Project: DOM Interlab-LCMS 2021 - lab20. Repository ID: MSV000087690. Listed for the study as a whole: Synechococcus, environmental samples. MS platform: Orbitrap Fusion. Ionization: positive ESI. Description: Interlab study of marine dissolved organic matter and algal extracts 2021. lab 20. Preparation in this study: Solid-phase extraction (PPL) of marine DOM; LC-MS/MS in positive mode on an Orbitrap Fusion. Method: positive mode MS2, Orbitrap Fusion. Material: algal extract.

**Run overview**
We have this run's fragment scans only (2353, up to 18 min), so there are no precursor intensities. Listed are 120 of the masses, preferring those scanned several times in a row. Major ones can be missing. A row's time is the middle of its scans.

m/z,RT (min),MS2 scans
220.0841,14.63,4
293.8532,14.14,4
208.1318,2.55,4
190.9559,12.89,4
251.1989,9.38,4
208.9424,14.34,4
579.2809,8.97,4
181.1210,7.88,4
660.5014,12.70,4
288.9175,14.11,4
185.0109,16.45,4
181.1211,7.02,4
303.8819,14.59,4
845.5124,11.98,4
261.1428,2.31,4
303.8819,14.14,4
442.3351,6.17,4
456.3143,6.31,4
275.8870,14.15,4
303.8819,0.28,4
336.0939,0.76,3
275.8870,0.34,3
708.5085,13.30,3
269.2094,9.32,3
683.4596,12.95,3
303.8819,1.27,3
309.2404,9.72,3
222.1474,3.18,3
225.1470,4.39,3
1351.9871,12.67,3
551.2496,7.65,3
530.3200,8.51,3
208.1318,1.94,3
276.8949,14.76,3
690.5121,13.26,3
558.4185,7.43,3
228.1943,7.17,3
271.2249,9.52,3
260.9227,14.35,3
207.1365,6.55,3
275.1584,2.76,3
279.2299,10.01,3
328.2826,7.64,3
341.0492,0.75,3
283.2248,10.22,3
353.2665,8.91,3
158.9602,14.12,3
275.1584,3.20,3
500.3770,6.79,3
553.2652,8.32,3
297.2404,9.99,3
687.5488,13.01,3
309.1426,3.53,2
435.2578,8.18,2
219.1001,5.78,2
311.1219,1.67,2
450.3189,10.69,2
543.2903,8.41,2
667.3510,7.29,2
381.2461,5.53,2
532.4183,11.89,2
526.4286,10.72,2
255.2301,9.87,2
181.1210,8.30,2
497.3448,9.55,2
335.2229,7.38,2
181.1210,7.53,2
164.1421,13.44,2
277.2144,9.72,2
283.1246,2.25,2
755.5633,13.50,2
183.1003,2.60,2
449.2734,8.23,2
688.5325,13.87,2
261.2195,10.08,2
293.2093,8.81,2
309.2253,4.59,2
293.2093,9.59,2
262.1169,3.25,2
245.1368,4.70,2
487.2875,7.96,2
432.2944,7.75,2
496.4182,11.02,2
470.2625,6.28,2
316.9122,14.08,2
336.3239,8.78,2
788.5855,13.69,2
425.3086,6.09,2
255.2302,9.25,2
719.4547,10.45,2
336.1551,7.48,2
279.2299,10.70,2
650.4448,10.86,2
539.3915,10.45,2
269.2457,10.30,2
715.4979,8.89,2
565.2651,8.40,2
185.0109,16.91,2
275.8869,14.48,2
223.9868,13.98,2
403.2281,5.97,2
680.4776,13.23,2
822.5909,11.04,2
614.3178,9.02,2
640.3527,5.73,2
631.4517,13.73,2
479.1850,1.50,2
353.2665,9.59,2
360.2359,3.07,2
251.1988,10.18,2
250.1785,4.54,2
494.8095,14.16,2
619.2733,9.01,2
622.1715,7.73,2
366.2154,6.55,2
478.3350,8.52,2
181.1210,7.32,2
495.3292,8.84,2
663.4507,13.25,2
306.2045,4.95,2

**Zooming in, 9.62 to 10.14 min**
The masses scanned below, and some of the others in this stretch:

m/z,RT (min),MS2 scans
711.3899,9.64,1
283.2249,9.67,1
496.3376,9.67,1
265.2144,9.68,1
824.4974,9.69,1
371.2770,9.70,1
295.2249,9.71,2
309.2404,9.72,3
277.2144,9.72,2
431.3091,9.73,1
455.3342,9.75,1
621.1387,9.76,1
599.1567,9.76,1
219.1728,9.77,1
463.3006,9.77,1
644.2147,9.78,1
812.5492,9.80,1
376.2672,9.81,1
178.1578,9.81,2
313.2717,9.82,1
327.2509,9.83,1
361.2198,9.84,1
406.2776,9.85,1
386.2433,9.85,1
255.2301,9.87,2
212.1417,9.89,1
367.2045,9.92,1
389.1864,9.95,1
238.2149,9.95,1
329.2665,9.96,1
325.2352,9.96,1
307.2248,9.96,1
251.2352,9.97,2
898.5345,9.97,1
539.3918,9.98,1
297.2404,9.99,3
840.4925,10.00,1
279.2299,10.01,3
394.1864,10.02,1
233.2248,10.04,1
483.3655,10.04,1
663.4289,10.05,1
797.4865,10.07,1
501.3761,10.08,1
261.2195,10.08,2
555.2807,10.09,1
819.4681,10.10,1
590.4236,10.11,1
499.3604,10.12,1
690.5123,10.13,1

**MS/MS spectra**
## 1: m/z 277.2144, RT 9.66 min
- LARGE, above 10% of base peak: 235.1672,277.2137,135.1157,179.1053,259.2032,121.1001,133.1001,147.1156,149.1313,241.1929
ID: Ion formula C18H29O2+; adduct and structure open. Possibly formed in the source. Estimated probability 1.00.
Assigned peaks: 121.1001 C9H13+; 133.1001 C10H13+; 135.1157 C10H15+; 147.1156 C11H15+; 149.1313 C11H17+; 179.1053 C11H15O2+; 235.1672 C15H23O2+; 241.1929 C18H25+; 259.2032 C18H27O+; 277.2137 C18H29O2+ (precursor)

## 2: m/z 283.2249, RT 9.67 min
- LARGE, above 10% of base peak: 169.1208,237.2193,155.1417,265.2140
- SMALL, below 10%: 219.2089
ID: Ion formula C17H31O3+; adduct and structure open. Estimated probability 0.94.
Assigned peaks: 155.1417 C10H19O+; 169.1208 C10H17O2+; 219.2089 C16H27+; 237.2193 C16H29O+; 265.2140 C17H29O2+

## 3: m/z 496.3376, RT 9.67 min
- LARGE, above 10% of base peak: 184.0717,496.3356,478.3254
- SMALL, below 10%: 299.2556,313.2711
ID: Ion formula C24H51NO7P+; adduct and structure open. Estimated probability 0.99. Class: Glycerophospholipids.
Assigned peaks: 184.0717 C5H15NO4P+; 299.2556 C18H35O3+; 313.2711 C19H37O3+; 478.3254 C24H49NO6P+; 496.3356 C24H51NO7P+ (precursor)

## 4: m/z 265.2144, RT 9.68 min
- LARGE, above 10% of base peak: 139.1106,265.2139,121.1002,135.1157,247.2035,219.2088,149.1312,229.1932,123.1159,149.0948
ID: Ion formula C17H29O2+; adduct and structure open. Estimated probability 1.00.
Assigned peaks: 121.1002 C9H13+; 123.1159 C9H15+; 135.1157 C10H15+; 139.1106 C9H15O+; 149.0948 C10H13O+; 149.1312 C11H17+; 219.2088 C16H27+; 229.1932 C17H25+; 247.2035 C17H27O+; 265.2139 C17H29O2+ (precursor)

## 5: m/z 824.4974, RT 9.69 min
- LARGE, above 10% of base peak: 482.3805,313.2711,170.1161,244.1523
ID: C40H74NO16+; most likely C40H73NO16 as [M+H]+. No structure assigned. Estimated probability 0.84.
Assigned peaks: 170.1161 C9H16NO2+; 244.1523 C12H22NO4+; 313.2711 C19H37O3+; 482.3805 C28H52NO5+

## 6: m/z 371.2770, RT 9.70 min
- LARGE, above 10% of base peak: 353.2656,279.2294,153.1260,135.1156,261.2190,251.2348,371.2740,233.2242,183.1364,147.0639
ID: C21H39O5+; most likely C21H38O5 as [M+H]+. No structure assigned. Estimated probability 0.96.
Assigned peaks: 135.1156 C10H15+; 147.0639 C6H11O4+; 153.1260 C10H17O+; 183.1364 C11H19O2+; 233.2242 C17H29+; 251.2348 C17H31O+; 261.2190 C18H29O+; 279.2294 C18H31O2+; 353.2656 C21H37O4+; 371.2740 C21H39O5+ (precursor)

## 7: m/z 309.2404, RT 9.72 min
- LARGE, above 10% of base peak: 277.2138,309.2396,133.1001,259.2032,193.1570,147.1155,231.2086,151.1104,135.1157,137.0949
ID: Ion formula C19H33O3+; adduct and structure open. Estimated probability 1.00. Class: Fatty Acyls.
Assigned peaks: 133.1001 C10H13+; 135.1157 C10H15+; 137.0949 C9H13O+; 147.1155 C11H15+; 151.1104 C10H15O+; 193.1570 C13H21O+; 231.2086 C17H27+; 259.2032 C18H27O+; 277.2138 C18H29O2+; 309.2396 C19H33O3+ (precursor)

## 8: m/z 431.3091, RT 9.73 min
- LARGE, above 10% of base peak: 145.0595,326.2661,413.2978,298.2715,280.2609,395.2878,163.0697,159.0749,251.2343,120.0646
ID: C22H43N2O6+; most likely C22H42N2O6 as [M+H]+. No structure assigned. Estimated probability 0.95.
Chance of each structure for C22H42N2O6 [M+H]+: N-3-hydroxy-13-methyl-hexadecanoyl glycyl-serine, CC(C)CCCCCCCCCCCC(O)CC(=O)NCC(=O)NC(CO)C(=O)O (0.46); CCCCCCCCCCCCCCC(O)CC(=O)NCC(=O)NC(CO)C(=O)O (in silico) (0.04); not listed (0.50)
Assigned peaks: 120.0646 C4H10NO3+; 145.0595 C5H9N2O3+; 159.0749 C6H11N2O3+; 163.0697 C5H11N2O4+; 251.2343 C17H31O+; 280.2609 C18H34NO+; 298.2715 C18H36NO2+; 326.2661 C19H36NO3+; 395.2878 C22H39N2O4+; 413.2978 C22H41N2O5+

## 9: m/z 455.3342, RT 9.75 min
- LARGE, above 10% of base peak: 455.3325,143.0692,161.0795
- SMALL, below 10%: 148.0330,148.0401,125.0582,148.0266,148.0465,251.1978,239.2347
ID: Formula candidates: C26H47O6+ 0.83. Top candidate: [M+H]+ of C26H46O6. If C26H47O6+: assigned product ions: 251.1978 C16H27O2+, 239.2347 C16H31O+, 161.0795 C7H13O4+, 143.0692 C7H11O3+, 125.0582 C7H9O2+. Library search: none.

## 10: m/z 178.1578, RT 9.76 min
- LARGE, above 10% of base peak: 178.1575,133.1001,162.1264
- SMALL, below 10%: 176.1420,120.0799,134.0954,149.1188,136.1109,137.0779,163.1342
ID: Ion formula C12H20N+; adduct and structure open. Estimated probability 1.00. Class: Benzene and substituted derivatives.
Assigned peaks: 120.0799 C8H10N+; 133.1001 C10H13+; 134.0954 C9H12N+; 136.1109 C9H14N+; 149.1188 C10H15N+•; 162.1264 C11H16N+; 178.1575 C12H20N+ (precursor)

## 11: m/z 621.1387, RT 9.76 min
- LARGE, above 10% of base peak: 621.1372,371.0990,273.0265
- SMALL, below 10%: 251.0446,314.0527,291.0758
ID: Ion formula C30H32NaO9P2+; adduct and structure open. This ion alone may not settle the call.

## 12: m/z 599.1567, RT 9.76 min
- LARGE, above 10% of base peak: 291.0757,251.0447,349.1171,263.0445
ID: C30H33O9P2+; most likely C30H32O9P2 as [M+H]+. No structure assigned. Estimated probability 0.98. Class: Organic phosphoric acids and derivatives.
Chance of each structure for C30H32O9P2 [M+H]+: CC(COP(=O)(Oc1ccccc1)Oc1ccccc1)OC(C)COP(=O)(Oc1ccccc1)Oc1ccccc1 (0.11); O=P(OCCCOCCCOP(=O)(Oc1ccccc1)Oc1ccccc1)(Oc1ccccc1)Oc1ccccc1 (in silico) (0.06); CC(COCC(C)OP(=O)(Oc1ccccc1)Oc1ccccc1)OP(=O)(Oc1ccccc1)Oc1ccccc1 (in silico) (0.04); not listed (0.79)
Assigned peaks: 251.0447 C12H12O4P+; 263.0445 C13H12O4P+; 291.0757 C15H16O4P+; 349.1171 C18H22O5P+

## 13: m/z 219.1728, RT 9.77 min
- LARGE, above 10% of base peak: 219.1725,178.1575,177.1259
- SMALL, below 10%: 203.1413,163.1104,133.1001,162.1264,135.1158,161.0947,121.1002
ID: C15H23O+; most likely C15H22O as [M+H]+. No structure assigned.

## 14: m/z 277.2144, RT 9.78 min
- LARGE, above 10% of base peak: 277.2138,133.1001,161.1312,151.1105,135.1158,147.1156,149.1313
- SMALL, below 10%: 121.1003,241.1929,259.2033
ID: Ion formula C18H29O2+; adduct and structure open. Possibly formed in the source. Estimated probability 1.00.
Assigned peaks: 121.1003 C9H13+; 133.1001 C10H13+; 135.1158 C10H15+; 147.1156 C11H15+; 149.1313 C11H17+; 151.1105 C10H15O+; 161.1312 C12H17+; 241.1929 C18H25+; 259.2033 C18H27O+; 277.2138 C18H29O2+ (precursor)

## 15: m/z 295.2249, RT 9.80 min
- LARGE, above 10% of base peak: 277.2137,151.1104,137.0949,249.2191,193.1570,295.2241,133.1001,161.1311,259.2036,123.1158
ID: Ion formula C18H31O3+; adduct and structure open. Estimated probability 1.00.
Assigned peaks: 123.1158 C9H15+; 133.1001 C10H13+; 137.0949 C9H13O+; 151.1104 C10H15O+; 161.1311 C12H17+; 193.1570 C13H21O+; 249.2191 C17H29O+; 259.2036 C18H27O+; 277.2137 C18H29O2+; 295.2241 C18H31O3+ (precursor)

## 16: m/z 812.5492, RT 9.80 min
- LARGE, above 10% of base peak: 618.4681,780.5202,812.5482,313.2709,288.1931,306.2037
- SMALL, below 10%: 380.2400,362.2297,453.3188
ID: Tentative composition C41H82NO12S+. This scan alone may not settle the call.

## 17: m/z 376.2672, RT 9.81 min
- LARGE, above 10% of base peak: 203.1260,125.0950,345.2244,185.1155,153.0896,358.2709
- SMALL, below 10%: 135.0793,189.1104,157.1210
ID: C19H38NO6+; most likely C19H34O6 as [M+NH4]+. No structure assigned. Estimated probability 0.95. Class: Fatty Acyls.
Chance of each structure for C19H34O6 [M+NH4]+: COC(=O)CCCCCCCC(=O)OCCCCCCCCC(=O)O (in silico) (0.12); CCCCCCC(CC(=O)O)OC(=O)CCCCCCCCC(=O)O (in silico) (0.03); O=C(O)CCCCCCCCOC(=O)CCCCCCCCC(=O)O (in silico) (0.03); not listed (0.82)
Assigned peaks: 125.0950 C8H13O+; 135.0793 C9H11O+; 153.0896 C9H13O2+; 157.1210 C9H17O2+; 185.1155 C10H17O3+; 189.1104 C9H17O4+; 203.1260 C10H19O4+; 345.2244 C18H33O6+

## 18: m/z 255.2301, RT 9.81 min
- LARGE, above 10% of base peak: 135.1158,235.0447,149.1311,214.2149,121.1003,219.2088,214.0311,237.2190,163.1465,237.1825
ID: C16H31O2+; most likely C16H30O2 as [M+H]+. No structure assigned.

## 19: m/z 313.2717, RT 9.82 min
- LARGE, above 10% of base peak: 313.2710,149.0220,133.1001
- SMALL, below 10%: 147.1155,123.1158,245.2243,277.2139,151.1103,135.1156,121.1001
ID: Tentative composition C19H37O3+. Estimated probability 0.89.
Assigned peaks: 121.1001 C9H13+; 123.1158 C9H15+; 133.1001 C10H13+; 135.1156 C10H15+; 147.1155 C11H15+; 151.1103 C10H15O+; 245.2243 C18H29+; 313.2710 C19H37O3+ (precursor)

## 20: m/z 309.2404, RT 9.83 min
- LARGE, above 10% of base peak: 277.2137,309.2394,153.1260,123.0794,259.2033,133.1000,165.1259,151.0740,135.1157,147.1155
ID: Ion formula C19H33O3+; adduct and structure open. Estimated probability 1.00. Class: Fatty Acyls.
Assigned peaks: 123.0794 C8H11O+; 133.1000 C10H13+; 135.1157 C10H15+; 147.1155 C11H15+; 151.0740 C9H11O2+; 153.1260 C10H17O+; 165.1259 C11H17O+; 259.2033 C18H27O+; 277.2137 C18H29O2+; 309.2394 C19H33O3+ (precursor)

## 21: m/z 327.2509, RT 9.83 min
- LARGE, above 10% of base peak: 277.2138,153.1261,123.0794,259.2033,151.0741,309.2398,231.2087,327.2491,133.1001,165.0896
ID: C19H35O4+; most likely C19H34O4 as [M+H]+. No structure assigned. Estimated probability 0.92.
Assigned peaks: 123.0794 C8H11O+; 133.1001 C10H13+; 151.0741 C9H11O2+; 153.1261 C10H17O+; 165.0896 C10H13O2+; 231.2087 C17H27+; 259.2033 C18H27O+; 277.2138 C18H29O2+; 309.2398 C19H33O3+; 327.2491 C19H35O4+ (precursor)

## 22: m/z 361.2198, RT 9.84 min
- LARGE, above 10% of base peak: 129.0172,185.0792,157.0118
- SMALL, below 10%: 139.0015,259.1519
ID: [M+H]+ of C18H32O7, probably Tributyl citrate, CCCCOC(=O)CC(O)(CC(=O)OCCCC)C(=O)OCCCC. Estimated probability 0.82.
Chance of each structure for C18H32O7 [M+H]+: Tributyl citrate, CCCCOC(=O)CC(O)(CC(=O)OCCCC)C(=O)OCCCC (0.82); tris(2-methylpropyl) 2-hydroxypropane-1,2,3-tricarboxylate, CC(C)COC(=O)CC(O)(CC(=O)OCC(C)C)C(=O)OCC(C)C (0.05); not listed (0.13)
Assigned peaks: 129.0172 C5H5O4+; 157.0118 C6H5O5+; 185.0792 C9H13O4+; 259.1519 C13H23O5+

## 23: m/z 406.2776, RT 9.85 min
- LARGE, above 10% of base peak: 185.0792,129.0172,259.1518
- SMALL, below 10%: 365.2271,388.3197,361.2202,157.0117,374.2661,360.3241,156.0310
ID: C20H40NO7+; most likely C20H36O7 as [M+NH4]+. No structure assigned. Estimated probability 0.95. Class: Carboxylic acids and derivatives.
Chance of each structure for C20H36O7 [M+NH4]+: CCCCCCOC(=O)C(O)(CC(=O)OCCCC)CC(=O)OCCCC (0.28); CCCCCCOC(=O)CC(O)(CC(=O)OCCCC)C(=O)OCCCC (in silico) (0.15); tributyl 2-ethoxypropane-1,2,3-tricarboxylate, CCCCOC(=O)CC(CC(=O)OCCCC)(OCC)C(=O)OCCCC (0.04); not listed (0.53)
Assigned peaks: 129.0172 C5H5O4+; 157.0117 C6H5O5+; 185.0792 C9H13O4+; 259.1518 C13H23O5+

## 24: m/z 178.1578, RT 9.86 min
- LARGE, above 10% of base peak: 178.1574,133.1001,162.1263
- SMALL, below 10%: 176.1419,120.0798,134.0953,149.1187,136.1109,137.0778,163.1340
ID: C12H20N+; most likely C12H19N as [M+H]+. No structure assigned. Estimated probability 0.98. Class: Benzene and substituted derivatives.
Chance of each structure for C12H19N [M+H]+: 2,6-Diisopropylaniline, CC(C)c1cccc(C(C)C)c1N (0.31); not listed (0.69)
Assigned peaks: 120.0798 C8H10N+; 133.1001 C10H13+; 134.0953 C9H12N+; 136.1109 C9H14N+; 149.1187 C10H15N+•; 162.1263 C11H16N+; 178.1574 C12H20N+ (precursor)

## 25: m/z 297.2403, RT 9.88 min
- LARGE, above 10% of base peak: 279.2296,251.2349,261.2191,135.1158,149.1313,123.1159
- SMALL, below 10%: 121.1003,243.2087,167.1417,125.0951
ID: Ion formula C18H33O3+; adduct and structure open. Estimated probability 1.00.
Assigned peaks: 121.1003 C9H13+; 123.1159 C9H15+; 125.0951 C8H13O+; 135.1158 C10H15+; 149.1313 C11H17+; 167.1417 C11H19O+; 243.2087 C18H27+; 251.2349 C17H31O+; 261.2191 C18H29O+; 279.2296 C18H31O2+

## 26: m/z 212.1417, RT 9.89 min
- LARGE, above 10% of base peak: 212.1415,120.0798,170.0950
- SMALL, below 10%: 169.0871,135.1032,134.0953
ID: Tentatively N-phenyl-4-propan-2-ylaniline, CC(C)c1ccc(Nc2ccccc2)cc1 (C15H17N, [M+H]+). Estimated probability 0.56.
Chance of each structure for C15H17N [M+H]+: N-phenyl-4-propan-2-ylaniline, CC(C)c1ccc(Nc2ccccc2)cc1 (0.56); not listed (0.44)
Assigned peaks: 120.0798 C8H10N+; 134.0953 C9H12N+; 135.1032 C9H13N+•; 169.0871 C12H11N+•; 170.0950 C12H12N+; 212.1415 C15H18N+ (precursor)

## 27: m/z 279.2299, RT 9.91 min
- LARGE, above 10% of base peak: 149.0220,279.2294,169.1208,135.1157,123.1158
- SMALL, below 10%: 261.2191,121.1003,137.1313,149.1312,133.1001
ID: Ion formula C18H31O2+; adduct and structure open.

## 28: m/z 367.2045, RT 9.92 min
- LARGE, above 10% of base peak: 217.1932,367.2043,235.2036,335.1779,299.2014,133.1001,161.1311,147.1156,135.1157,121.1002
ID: Losses from the precursor: CH4O to 335.1779. Fragments with one fitting formula: 161.1311 C12H17+, 147.1156 C11H15+, 135.1157 C10H15+, 133.1001 C10H13+, 121.1002 C9H13+. Formula: undetermined. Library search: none.

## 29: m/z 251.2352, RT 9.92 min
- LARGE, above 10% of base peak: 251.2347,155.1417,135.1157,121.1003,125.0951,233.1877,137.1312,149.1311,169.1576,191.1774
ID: Ion formula C17H31O+; adduct and structure open. Estimated probability 0.99.
Assigned peaks: 121.1003 C9H13+; 125.0951 C8H13O+; 135.1157 C10H15+; 137.1312 C10H17+; 149.1311 C11H17+; 155.1417 C10H19O+; 169.1576 C11H21O+; 191.1774 C14H23+; 251.2347 C17H31O+ (precursor)

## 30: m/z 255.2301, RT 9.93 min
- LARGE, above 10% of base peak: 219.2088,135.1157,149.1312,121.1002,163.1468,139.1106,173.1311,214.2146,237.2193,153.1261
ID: Ion formula C16H31O2+; adduct and structure open. Estimated probability 1.00. Class: Fatty Acyls.
Assigned peaks: 121.1002 C9H13+; 135.1157 C10H15+; 139.1106 C9H15O+; 153.1261 C10H17O+; 219.2088 C16H27+; 237.2193 C16H29O+

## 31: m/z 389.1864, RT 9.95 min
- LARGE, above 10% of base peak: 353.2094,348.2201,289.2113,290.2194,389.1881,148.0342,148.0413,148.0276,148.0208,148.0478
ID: Losses from the precursor: HCl to 353.2094. Formula: undetermined. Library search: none.

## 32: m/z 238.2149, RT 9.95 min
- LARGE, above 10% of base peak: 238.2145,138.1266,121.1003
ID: C15H28NO+; most likely C15H27NO as [M+H]+. No structure assigned. Estimated probability 0.87.
Assigned peaks: 121.1003 C9H13+; 138.1266 C9H16N+; 238.2145 C15H28NO+ (precursor)

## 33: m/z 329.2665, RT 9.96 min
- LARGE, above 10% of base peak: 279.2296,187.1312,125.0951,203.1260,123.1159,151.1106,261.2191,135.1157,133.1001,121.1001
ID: C19H37O4+; most likely C19H36O4 as [M+H]+. No structure assigned. Estimated probability 0.94.
Assigned peaks: 121.1001 C9H13+; 123.1159 C9H15+; 125.0951 C8H13O+; 133.1001 C10H13+; 135.1157 C10H15+; 151.1106 C10H15O+; 187.1312 C10H19O3+; 203.1260 C10H19O4+; 261.2191 C18H29O+; 279.2296 C18H31O2+

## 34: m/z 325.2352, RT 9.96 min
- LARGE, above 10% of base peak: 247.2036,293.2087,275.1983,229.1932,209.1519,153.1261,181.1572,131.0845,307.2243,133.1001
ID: Ion formula C19H33O4+; adduct and structure open. Estimated probability 1.00.
Assigned peaks: 131.0845 C10H11+; 133.1001 C10H13+; 153.1261 C10H17O+; 181.1572 C12H21O+; 209.1519 C13H21O2+; 229.1932 C17H25+; 247.2036 C17H27O+; 275.1983 C18H27O2+; 293.2087 C18H29O3+; 307.2243 C19H31O3+

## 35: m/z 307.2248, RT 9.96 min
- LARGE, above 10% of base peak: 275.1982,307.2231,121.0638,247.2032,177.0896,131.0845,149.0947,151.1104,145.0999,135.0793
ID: Ion formula C19H31O3+; adduct and structure open. Estimated probability 1.00.
Assigned peaks: 121.0638 C8H9O+; 131.0845 C10H11+; 135.0793 C9H11O+; 145.0999 C11H13+; 149.0947 C10H13O+; 151.1104 C10H15O+; 177.0896 C11H13O2+; 247.2032 C17H27O+; 275.1982 C18H27O2+; 307.2231 C19H31O3+ (precursor)

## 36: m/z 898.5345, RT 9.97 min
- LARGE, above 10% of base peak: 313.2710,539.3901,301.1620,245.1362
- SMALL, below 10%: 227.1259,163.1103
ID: C43H80NO18+; most likely C43H76O18 as [M+NH4]+. No structure assigned. Estimated probability 0.79.
Assigned peaks: 163.1103 C11H15O+; 227.1259 C12H19O4+; 245.1362 C12H21O5+; 301.1620 C15H25O6+; 313.2710 C19H37O3+; 539.3901 C31H55O7+

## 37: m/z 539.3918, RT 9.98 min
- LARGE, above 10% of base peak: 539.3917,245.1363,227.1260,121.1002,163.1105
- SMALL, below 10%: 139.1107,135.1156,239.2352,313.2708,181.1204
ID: Formula candidates: C31H55O7+ 0.80. Top candidate: [M+H]+ of C31H54O7. If C31H55O7+: peaks explained: 313.2708 C19H37O3+, 245.1363 C12H21O5+, 239.2352 C16H31O+, 227.1260 C12H19O4+, 181.1204 C11H17O2+, 163.1105 C11H15O+, 139.1107 C9H15O+, 135.1156 C10H15+, 121.1002 C9H13+. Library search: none.

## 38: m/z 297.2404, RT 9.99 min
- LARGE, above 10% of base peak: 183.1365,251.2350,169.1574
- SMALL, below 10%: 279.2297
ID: Ion formula C18H33O3+; adduct and structure open. Estimated probability 0.99.
Assigned peaks: 169.1574 C11H21O+; 183.1365 C11H19O2+; 251.2350 C17H31O+; 279.2297 C18H31O2+

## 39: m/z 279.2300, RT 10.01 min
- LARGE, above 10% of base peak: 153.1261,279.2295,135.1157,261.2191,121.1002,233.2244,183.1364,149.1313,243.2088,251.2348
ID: Ion formula C18H31O2+; adduct and structure open. Estimated probability 1.00.
Assigned peaks: 121.1002 C9H13+; 135.1157 C10H15+; 149.1313 C11H17+; 153.1261 C10H17O+; 183.1364 C11H19O2+; 233.2244 C17H29+; 243.2088 C18H27+; 251.2348 C17H31O+; 261.2191 C18H29O+; 279.2295 C18H31O2+ (precursor)

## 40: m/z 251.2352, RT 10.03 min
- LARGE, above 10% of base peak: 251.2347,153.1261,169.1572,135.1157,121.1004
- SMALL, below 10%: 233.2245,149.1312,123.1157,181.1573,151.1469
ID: Ion formula C17H31O+; adduct and structure open. This ion alone may not settle the call. Estimated probability 0.98.
Assigned peaks: 121.1004 C9H13+; 123.1157 C9H15+; 135.1157 C10H15+; 149.1312 C11H17+; 151.1469 C11H19+; 153.1261 C10H17O+; 169.1572 C11H21O+; 181.1573 C12H21O+; 233.2245 C17H29+; 251.2347 C17H31O+ (precursor)

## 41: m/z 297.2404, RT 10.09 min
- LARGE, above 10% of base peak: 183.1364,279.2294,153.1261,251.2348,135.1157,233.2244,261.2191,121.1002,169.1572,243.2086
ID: Ion formula C18H33O3+; adduct and structure open. Estimated probability 1.00.
Assigned peaks: 121.1002 C9H13+; 135.1157 C10H15+; 153.1261 C10H17O+; 169.1572 C11H21O+; 183.1364 C11H19O2+; 233.2244 C17H29+; 243.2086 C18H27+; 251.2348 C17H31O+; 261.2191 C18H29O+; 279.2294 C18H31O2+

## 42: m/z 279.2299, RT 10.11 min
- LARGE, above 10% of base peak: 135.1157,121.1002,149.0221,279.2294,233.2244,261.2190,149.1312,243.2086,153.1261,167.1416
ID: Ion formula C18H31O2+; adduct and structure open. Estimated probability 1.00.
Assigned peaks: 121.1002 C9H13+; 135.1157 C10H15+; 149.1312 C11H17+; 153.1261 C10H17O+; 167.1416 C11H19O+; 233.2244 C17H29+; 243.2086 C18H27+; 261.2190 C18H29O+; 279.2294 C18H31O2+ (precursor)

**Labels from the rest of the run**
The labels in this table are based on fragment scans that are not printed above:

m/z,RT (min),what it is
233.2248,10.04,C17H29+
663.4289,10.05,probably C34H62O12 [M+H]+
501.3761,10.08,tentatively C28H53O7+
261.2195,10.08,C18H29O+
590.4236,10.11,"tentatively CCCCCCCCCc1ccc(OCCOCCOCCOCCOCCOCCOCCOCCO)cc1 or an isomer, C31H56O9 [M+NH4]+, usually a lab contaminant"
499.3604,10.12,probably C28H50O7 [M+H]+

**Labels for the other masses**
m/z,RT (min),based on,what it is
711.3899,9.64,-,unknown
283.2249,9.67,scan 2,C17H31O3+
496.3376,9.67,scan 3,C24H51NO7P+
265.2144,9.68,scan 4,C17H29O2+
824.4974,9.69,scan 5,probably C40H73NO16 [M+H]+
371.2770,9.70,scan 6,probably C21H38O5 [M+H]+
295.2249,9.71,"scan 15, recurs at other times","C18H31O3+ (perhaps background, or a peak's tail)"
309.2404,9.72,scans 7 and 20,C19H33O3+
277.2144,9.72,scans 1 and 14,C18H29O2+
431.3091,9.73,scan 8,probably C22H42N2O6 [M+H]+
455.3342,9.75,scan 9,unknown
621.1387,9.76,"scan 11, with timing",probably [M+Na]+ of the molecule that gives 599.1567 (C30H32O9P2)
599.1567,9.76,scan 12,probably C30H32O9P2 [M+H]+
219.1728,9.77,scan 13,probably C15H22O [M+H]+
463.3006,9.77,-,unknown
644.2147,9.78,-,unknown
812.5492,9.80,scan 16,tentatively C41H82NO12S+
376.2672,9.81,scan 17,probably C19H34O6 [M+NH4]+
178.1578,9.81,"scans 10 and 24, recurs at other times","probably C12H19N [M+H]+ (perhaps background, or a peak's tail)"
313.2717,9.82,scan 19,tentatively C19H37O3+
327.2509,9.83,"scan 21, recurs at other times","probably C19H34O4 [M+H]+ (perhaps background, or a peak's tail)"
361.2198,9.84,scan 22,"likely Tributyl citrate, C18H32O7 [M+H]+, usually a lab contaminant"
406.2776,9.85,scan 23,probably C20H36O7 [M+NH4]+
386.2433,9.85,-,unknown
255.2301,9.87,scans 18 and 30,probably C16H30O2 [M+H]+
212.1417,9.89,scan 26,"tentatively N-phenyl-4-propan-2-ylaniline, C15H17N [M+H]+, usually a lab contaminant"
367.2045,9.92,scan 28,unknown
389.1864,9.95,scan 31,unknown
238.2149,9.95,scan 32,probably C15H27NO [M+H]+
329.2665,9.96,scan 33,probably C19H36O4 [M+H]+
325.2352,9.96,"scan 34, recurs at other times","C19H33O4+ (perhaps background, or a peak's tail)"
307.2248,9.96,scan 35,C19H31O3+
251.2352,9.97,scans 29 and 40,C17H31O+
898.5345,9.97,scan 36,probably C43H76O18 [M+NH4]+
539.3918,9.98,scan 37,unknown
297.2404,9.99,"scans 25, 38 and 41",C18H33O3+
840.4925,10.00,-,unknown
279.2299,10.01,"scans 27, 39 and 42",probably C18H31O2+
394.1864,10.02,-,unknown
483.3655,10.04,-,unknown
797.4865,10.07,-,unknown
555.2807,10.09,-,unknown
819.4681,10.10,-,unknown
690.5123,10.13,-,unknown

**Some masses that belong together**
- At 9.76 min, 2 masses probably come from one molecule, C30H32O9P2: 599.1567 [M+H]+ and 621.1387 [M+Na]+.